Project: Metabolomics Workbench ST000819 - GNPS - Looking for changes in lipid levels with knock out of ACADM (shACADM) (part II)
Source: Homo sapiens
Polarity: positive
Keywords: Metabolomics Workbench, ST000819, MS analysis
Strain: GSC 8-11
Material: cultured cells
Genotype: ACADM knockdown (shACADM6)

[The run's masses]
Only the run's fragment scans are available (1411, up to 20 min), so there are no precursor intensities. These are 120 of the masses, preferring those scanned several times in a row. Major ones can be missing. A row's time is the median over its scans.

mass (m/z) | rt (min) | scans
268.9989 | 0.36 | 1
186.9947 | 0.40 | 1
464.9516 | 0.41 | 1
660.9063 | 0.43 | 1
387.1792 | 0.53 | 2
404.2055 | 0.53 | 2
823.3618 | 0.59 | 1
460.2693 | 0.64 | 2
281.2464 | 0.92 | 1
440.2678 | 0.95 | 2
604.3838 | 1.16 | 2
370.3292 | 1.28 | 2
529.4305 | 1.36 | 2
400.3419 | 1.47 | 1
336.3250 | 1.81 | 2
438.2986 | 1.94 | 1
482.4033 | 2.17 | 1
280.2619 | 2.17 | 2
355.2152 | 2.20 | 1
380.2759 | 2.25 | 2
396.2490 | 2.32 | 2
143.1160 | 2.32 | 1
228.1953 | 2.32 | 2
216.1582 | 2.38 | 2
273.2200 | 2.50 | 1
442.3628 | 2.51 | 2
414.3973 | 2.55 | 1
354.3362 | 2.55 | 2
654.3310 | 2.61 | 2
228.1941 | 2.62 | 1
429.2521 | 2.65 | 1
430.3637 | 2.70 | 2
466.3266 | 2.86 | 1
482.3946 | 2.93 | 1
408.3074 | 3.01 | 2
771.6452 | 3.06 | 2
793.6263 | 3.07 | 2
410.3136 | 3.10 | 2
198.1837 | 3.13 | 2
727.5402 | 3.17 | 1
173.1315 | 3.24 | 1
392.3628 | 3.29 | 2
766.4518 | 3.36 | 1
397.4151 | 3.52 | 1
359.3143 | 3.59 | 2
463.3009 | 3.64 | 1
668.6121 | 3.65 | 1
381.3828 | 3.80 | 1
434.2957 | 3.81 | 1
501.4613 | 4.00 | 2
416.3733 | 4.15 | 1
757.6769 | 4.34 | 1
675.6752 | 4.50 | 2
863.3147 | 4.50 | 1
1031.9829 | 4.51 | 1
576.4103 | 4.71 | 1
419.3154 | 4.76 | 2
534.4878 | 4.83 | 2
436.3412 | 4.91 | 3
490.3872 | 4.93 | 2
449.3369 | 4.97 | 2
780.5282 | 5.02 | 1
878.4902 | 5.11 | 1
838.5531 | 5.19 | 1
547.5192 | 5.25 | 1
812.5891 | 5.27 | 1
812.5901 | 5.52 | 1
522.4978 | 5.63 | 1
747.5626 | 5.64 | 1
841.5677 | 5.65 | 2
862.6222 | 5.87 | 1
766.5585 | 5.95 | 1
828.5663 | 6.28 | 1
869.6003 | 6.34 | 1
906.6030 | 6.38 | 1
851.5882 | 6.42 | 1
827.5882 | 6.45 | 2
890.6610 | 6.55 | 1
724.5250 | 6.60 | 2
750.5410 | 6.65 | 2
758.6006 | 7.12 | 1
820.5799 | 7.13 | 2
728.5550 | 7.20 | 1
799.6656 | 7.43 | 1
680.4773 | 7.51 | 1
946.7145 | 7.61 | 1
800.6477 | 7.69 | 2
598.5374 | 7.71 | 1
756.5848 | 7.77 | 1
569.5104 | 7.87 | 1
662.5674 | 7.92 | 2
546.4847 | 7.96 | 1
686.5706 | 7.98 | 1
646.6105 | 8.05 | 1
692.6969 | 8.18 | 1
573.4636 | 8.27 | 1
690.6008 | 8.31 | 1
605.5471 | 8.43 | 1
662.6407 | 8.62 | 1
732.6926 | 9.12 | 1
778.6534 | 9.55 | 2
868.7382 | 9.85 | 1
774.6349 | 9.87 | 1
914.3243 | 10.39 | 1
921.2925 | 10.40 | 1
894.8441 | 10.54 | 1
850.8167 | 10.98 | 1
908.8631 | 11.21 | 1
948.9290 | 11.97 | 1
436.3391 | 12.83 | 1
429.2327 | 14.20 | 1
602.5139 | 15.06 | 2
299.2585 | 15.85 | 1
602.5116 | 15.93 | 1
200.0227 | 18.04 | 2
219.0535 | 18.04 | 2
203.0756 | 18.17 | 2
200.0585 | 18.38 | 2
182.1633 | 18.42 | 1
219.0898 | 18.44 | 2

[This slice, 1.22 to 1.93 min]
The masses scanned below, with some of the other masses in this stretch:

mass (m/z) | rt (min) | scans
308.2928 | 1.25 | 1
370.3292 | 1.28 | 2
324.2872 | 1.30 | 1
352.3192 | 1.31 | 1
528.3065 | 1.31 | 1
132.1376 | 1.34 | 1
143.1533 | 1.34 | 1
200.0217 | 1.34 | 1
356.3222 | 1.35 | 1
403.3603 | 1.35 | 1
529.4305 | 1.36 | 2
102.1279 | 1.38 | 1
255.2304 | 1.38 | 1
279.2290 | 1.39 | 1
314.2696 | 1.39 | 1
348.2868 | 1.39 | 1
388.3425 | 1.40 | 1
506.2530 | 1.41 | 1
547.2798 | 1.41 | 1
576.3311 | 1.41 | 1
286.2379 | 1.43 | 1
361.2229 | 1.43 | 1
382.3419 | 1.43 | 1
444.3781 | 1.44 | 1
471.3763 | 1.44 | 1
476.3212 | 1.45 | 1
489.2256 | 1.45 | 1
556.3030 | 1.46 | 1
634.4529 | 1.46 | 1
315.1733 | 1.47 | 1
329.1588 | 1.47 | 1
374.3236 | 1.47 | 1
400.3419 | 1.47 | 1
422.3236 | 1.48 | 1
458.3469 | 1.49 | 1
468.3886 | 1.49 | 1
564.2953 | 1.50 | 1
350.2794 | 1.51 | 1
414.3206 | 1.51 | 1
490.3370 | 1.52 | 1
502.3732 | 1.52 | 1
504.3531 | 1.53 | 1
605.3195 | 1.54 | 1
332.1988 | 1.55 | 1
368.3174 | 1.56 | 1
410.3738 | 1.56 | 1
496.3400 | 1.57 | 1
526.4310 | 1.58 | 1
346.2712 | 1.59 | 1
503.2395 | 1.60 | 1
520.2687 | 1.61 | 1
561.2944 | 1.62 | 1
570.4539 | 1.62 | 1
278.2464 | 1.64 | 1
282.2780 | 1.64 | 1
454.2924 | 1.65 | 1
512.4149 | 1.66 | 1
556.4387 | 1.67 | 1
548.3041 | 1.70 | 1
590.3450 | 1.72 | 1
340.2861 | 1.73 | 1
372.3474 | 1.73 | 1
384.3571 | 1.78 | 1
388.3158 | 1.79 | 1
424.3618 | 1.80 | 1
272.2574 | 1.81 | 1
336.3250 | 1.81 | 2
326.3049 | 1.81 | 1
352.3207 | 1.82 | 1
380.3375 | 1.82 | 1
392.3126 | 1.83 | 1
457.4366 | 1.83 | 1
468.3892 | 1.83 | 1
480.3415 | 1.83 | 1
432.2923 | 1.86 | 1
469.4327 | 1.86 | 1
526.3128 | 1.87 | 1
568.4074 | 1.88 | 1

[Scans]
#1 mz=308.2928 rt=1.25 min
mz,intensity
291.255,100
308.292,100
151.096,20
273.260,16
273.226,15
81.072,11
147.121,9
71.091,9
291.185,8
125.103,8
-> Ion formula probably C20H38NO+. A better scan would help confirm this.

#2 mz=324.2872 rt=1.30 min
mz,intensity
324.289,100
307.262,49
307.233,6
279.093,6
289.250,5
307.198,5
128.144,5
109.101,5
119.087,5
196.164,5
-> Ion formula probably C20H38NO2+. Confidence 0.63.
Peak formulas, by exact mass: 324.289 C20H38NO2+ precursor; 307.262 C20H35O2+; 289.250 C20H33O+; 128.144 C8H18N+; 109.101 C8H13+

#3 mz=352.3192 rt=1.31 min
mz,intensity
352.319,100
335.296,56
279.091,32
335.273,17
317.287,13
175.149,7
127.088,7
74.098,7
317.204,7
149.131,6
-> Ion formula probably C22H42NO2+.

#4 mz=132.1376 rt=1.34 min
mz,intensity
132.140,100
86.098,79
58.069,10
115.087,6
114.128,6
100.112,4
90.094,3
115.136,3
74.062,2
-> Fragments with one fitting formula: 114.128 C7H16N+. Formula: undetermined. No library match.

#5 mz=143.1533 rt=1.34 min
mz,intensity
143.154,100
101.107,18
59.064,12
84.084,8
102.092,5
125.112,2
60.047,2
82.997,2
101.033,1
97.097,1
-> Ion formula probably C8H19N2+. Another ion of the same compound would help confirm this.

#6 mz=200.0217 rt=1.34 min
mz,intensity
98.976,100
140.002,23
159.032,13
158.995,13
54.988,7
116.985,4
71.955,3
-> Reads as calcium adduct ion (CaC6H10NO4+). Confidence 0.80.

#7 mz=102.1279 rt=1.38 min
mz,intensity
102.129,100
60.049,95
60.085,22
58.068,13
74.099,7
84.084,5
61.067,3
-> Ion formula probably C6H16N+.

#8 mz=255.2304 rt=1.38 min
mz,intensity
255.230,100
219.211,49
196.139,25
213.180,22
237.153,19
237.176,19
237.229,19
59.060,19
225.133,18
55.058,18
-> The ion is C16H31O2+.

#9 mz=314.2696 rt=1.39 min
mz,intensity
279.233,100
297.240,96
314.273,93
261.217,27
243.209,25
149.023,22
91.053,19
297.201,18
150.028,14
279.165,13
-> Losses from the precursor: H2O + NH3 to 279.233. Candidate ion formulas, none certain: C18H36NO3+ 0.80. Assuming C18H36NO3+: assigned product ions: 297.240 C18H33O3+, 279.233 C18H31O2+, 243.209 C18H27+, 91.053 C7H7+. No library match.

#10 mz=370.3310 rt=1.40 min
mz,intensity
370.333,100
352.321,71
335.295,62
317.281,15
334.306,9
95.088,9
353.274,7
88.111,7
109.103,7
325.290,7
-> Ion C22H44NO3+, likely [M+H]+ of C22H43NO3; structure open. Confidence 0.77.
Peak formulas, by exact mass: 370.333 C22H44NO3+ precursor; 352.321 C22H42NO2+; 335.295 C22H39O2+; 317.281 C22H37O+; 88.111 C5H14N+

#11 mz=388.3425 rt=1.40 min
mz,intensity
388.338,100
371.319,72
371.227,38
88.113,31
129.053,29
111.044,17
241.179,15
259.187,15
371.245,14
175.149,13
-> Formula: undetermined. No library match.

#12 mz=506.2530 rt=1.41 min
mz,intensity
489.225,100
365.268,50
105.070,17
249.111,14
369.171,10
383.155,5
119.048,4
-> Ion formula probably C30H36NO6+. Confidence 0.57.
Peak formulas, by exact mass: 489.225 C30H33O6+; 369.171 C22H25O5+; 249.111 C14H17O4+; 105.070 C8H9+

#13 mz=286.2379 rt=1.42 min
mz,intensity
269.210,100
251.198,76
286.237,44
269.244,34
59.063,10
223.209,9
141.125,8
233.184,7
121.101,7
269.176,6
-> Formula: undetermined. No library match.

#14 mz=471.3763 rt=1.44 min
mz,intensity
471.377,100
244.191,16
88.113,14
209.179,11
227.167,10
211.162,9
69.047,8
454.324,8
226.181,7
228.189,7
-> Fragments with one fitting formula: 88.113 C5H14N+. Formula: undetermined. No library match.

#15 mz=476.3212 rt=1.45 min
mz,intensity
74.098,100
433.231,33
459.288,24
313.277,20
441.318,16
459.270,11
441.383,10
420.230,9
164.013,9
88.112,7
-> Fragments with one fitting formula: 88.112 C5H14N+. Formula: undetermined. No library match.

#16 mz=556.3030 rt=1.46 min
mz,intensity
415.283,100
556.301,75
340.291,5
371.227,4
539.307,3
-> Ion formula probably C28H47NO8P+. Confidence 0.75. Class: Glycerophospholipids.
Peak formulas, by exact mass: 556.301 C28H47NO8P+ precursor; 415.283 C26H39O4+

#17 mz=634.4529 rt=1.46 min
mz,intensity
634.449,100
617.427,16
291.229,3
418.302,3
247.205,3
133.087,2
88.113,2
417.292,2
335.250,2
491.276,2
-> Tentatively Nonoxynol-9, CCCCCCCCCc1ccc(OCCOCCOCCOCCOCCOCCOCCOCCOCCO)cc1 (C33H60O10, [M+NH4]+). Confidence 0.64.
Peak formulas, by exact mass: 634.449 C33H64NO10+ precursor; 617.427 C33H61O10+; 247.205 C17H27O+; 133.087 C6H13O3+
Candidates for C33H60O10 [M+NH4]+, with the chance of each: Nonoxynol-9, CCCCCCCCCc1ccc(OCCOCCOCCOCCOCCOCCOCCOCCOCCO)cc1 64%; CCC(C)CCC(CC)c1ccc(OCCOCCOCCOCCOCCOCCOCCOCCOCCO)cc1 7%; CCC(C)CC(C)(CC)c1ccc(OCCOCCOCCOCCOCCOCCOCCOCCOCCO)cc1 6%; CCCCCCC(C)(C)c1ccc(OCCOCCOCCOCCOCCOCCOCCOCCOCCO)cc1 4%; none of these 19%

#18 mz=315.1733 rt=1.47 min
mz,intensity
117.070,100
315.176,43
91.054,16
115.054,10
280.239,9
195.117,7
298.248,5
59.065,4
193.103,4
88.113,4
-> Ion formula probably C23H23O+. Confidence 0.78.
Peak formulas, by exact mass: 315.176 C23H23O+ precursor; 195.117 C15H15+; 117.070 C9H9+; 115.054 C9H7+; 91.054 C7H7+

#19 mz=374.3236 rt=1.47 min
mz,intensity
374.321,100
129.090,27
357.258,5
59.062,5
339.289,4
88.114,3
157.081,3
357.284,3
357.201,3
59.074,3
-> Losses from the precursor: H2O + NH3 to 339.289. Candidate ion formulas, none certain: C21H44NO4+ 0.12. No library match.

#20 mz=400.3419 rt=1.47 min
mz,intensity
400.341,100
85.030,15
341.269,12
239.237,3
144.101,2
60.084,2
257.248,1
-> The ion is C23H46NO4+. Confidence 1.00. Class: Fatty Acyls.
Peak formulas, by exact mass: 400.341 C23H46NO4+ precursor; 341.269 C20H37O4+; 257.248 C16H33O2+; 239.237 C16H31O+; 144.101 C7H14NO2+

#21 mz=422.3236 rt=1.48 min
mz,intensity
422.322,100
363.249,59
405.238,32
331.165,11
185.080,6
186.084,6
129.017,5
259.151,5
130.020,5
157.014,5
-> Likely the lipid CAR 16:0 (C23H45NO4, [M+Na]+). Another ion of the same compound would help confirm this. Confidence 0.88.
Peak formulas, by exact mass: 422.322 C23H45NNaO4+ precursor; 363.249 C20H36NaO4+; 185.080 C9H13O4+; 129.017 C3H6NaO4+

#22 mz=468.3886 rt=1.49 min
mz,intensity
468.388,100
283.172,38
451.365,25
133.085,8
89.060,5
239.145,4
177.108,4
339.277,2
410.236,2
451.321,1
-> Ion formula probably C24H54NO7+. The call may need more than this one scan.

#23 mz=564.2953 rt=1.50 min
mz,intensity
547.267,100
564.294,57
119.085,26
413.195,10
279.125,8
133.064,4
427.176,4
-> Ion formula probably C33H42NO7+. Confidence 0.57.
Peak formulas, by exact mass: 564.294 C33H42NO7+ precursor; 547.267 C33H39O7+; 413.195 C24H29O6+; 119.085 C9H11+

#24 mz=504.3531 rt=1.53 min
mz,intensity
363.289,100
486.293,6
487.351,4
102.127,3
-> Candidate ion formulas, none certain: C26H50NO8+ 0.25. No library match.

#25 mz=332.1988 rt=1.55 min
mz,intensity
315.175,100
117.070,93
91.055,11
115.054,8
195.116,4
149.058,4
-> Ion formula probably C23H26NO+. Confidence 0.88.
Peak formulas, by exact mass: 315.175 C23H23O+; 117.070 C9H9+; 115.054 C9H7+; 91.055 C7H7+

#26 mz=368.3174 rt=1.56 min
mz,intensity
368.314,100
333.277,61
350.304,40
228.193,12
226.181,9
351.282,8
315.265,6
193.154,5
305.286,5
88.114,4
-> Ion C22H42NO3+, likely [M+H]+ of C22H41NO3; structure open. Confidence 0.87.
Peak formulas, by exact mass: 368.314 C22H42NO3+ precursor; 350.304 C22H40NO2+; 333.277 C22H37O2+; 226.181 C13H24NO2+

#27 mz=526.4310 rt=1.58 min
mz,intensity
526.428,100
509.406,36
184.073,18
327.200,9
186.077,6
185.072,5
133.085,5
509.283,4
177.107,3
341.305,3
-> Losses from the precursor: NH3 to 509.406. Formula: undetermined. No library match.

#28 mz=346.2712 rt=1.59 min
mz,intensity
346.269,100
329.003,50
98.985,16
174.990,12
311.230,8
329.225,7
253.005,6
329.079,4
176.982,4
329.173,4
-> Ion formula probably C20H37NNaO2+. Another ion of the same compound would help confirm this.

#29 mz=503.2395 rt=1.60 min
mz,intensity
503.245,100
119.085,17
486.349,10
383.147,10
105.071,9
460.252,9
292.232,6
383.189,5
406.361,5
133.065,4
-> Fragments with one fitting formula: 119.085 C9H11+, 105.071 C8H9+. Formula: undetermined. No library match.

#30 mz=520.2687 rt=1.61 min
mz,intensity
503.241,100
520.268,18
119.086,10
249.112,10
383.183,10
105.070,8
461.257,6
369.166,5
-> Ion formula probably C31H38NO6+. Confidence 0.58.
Peak formulas, by exact mass: 520.268 C31H38NO6+ precursor; 503.241 C31H35O6+; 383.183 C23H27O5+; 369.166 C22H25O5+; 249.112 C14H17O4+; 119.086 C9H11+; 105.070 C8H9+

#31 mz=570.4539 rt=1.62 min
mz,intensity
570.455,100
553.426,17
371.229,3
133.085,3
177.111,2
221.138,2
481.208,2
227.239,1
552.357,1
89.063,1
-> Ion formula probably C29H64NO9+. The call may need more than this one scan. Confidence 0.67.
Peak formulas, by exact mass: 570.455 C29H64NO9+ precursor; 553.426 C29H61O9+; 371.229 C16H35O9+; 221.138 C10H21O5+; 177.111 C8H17O4+; 133.085 C6H13O3+
Candidates for C29H60O9 [M+NH4]+, with the chance of each: CCCCCCCCCCCCCOCCOCCOCCOCCOCCOCCOCCOCCO 14%; none of these 86%

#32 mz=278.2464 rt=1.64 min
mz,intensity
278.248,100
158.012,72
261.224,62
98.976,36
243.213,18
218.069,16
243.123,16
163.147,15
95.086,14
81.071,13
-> Formula: undetermined. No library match.

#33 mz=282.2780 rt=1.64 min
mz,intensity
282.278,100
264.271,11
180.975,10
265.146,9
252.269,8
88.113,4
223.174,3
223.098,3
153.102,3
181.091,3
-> Ion formula probably C18H36NO+. Possibly formed in the source.

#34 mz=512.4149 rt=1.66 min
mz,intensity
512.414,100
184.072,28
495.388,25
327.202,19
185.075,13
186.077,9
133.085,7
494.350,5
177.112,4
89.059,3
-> Losses from the precursor: NH3 to 495.388. Fragments with one fitting formula: 89.059 C4H9O2+. Formula: undetermined. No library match.

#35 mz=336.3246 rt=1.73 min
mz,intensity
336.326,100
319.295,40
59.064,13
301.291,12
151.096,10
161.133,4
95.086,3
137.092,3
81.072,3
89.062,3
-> The ion is C22H42NO+. A better scan would help confirm this.

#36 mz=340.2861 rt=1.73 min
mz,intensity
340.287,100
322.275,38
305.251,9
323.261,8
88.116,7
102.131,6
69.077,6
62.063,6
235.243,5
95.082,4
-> Losses from the precursor: NH3 to 323.261, H2O to 322.275, H2O + NH3 to 305.251. Candidate ion formulas, none certain: C20H38NO3+ 0.60. The first would be C20H37NO3 as [M+H]+. Assuming C20H38NO3+: fragment formulas: 322.275 C20H36NO2+, 235.243 C17H31+. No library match.

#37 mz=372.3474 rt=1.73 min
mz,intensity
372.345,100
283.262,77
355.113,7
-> Ion formula probably C22H46NO3+. Confidence 0.64.
Peak formulas, by exact mass: 372.345 C22H46NO3+ precursor; 283.262 C18H35O2+

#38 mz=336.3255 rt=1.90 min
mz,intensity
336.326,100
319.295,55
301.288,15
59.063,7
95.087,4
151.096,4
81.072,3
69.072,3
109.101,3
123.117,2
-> The ion is C22H42NO+. A better scan would help confirm this.

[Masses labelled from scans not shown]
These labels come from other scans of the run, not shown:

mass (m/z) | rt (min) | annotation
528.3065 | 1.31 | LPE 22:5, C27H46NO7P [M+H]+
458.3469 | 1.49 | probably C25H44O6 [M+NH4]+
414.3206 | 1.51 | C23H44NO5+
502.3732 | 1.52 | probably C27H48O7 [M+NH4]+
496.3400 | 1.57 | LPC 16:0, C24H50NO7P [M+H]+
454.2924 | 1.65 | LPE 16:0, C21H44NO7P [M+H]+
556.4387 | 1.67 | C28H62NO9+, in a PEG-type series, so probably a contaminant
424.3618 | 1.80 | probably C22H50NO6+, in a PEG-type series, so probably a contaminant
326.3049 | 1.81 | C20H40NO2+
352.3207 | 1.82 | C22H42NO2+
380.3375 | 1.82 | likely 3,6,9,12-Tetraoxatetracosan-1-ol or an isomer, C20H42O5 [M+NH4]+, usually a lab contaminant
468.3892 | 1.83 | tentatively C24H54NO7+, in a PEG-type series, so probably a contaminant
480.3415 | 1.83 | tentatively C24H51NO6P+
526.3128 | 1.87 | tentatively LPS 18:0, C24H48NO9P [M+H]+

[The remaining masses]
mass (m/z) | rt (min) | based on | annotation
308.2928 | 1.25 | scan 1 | tentatively C20H38NO+
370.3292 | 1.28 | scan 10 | probably C22H43NO3 [M+H]+
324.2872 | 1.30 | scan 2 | tentatively C20H38NO2+
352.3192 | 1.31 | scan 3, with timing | probably [M+H-H2O]+ of the molecule that gives 370.3292 (C22H43NO3)
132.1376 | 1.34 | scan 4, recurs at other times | unlabelled (perhaps background, or a peak's tail)
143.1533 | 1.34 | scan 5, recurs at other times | tentatively C8H19N2+ (perhaps background, or a peak's tail)
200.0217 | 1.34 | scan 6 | probably a calcium adduct ion
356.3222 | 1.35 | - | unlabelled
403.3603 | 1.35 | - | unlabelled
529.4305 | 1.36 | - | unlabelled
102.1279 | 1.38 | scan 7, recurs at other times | tentatively C6H16N+ (perhaps background, or a peak's tail)
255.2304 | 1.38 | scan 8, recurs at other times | probably C16H31O2+ (perhaps background, or a peak's tail)
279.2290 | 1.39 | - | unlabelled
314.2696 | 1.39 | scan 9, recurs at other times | unlabelled (perhaps background, or a peak's tail)
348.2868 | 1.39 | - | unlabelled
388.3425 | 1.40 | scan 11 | unlabelled
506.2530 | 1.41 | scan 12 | tentatively C30H36NO6+
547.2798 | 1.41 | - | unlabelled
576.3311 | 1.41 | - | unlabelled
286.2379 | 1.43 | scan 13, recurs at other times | unlabelled (perhaps background, or a peak's tail)
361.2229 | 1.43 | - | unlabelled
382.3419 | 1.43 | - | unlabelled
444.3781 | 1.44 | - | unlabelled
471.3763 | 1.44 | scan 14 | unlabelled
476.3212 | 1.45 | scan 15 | unlabelled
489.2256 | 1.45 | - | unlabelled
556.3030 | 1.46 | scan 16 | tentatively C28H47NO8P+
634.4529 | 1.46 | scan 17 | tentatively Nonoxynol-9, C33H60O10 [M+NH4]+, usually a lab contaminant
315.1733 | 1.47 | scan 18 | tentatively C23H23O+
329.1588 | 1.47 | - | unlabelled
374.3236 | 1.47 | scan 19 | unlabelled
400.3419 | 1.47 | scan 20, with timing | probably [M+H]+ of the molecule that gives 422.3236 (likely CAR 16:0)
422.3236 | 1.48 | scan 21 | likely CAR 16:0, C23H45NO4 [M+Na]+
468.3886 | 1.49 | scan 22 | tentatively C24H54NO7+, in a PEG-type series, so probably a contaminant
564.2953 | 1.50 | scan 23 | tentatively C33H42NO7+
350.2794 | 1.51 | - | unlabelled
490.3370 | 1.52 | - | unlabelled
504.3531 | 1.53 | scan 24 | unlabelled
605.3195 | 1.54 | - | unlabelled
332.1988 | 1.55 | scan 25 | tentatively C23H26NO+
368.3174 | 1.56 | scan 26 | probably C22H41NO3 [M+H]+
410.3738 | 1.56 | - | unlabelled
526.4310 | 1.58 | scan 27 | unlabelled
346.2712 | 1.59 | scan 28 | tentatively C20H37NNaO2+
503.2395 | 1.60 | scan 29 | unlabelled
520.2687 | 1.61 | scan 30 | tentatively C31H38NO6+
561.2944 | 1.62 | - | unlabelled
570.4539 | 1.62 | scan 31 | tentatively C29H64NO9+
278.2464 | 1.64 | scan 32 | unlabelled
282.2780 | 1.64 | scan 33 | tentatively C18H36NO+
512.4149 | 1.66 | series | likely a PEG-type polymer or detergent, in a series with steps of C2H4O
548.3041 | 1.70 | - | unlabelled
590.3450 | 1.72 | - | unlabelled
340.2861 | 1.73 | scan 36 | unlabelled
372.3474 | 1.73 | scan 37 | tentatively C22H46NO3+
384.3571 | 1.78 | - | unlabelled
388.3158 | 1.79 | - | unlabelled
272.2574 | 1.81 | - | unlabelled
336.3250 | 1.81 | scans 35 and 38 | probably C22H42NO+
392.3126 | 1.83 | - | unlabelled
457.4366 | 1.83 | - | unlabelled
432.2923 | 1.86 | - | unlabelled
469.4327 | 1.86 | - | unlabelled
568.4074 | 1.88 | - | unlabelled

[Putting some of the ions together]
- At 1.28 min, 2 masses probably come from one molecule, C22H43NO3: 370.3292 [M+H]+ and 352.3192 [M+H-H2O]+.
- At 1.48 min, 2 masses probably come from one molecule, likely CAR 16:0 (C23H45NO4): 422.3236 [M+Na]+ and 400.3419 [M+H]+.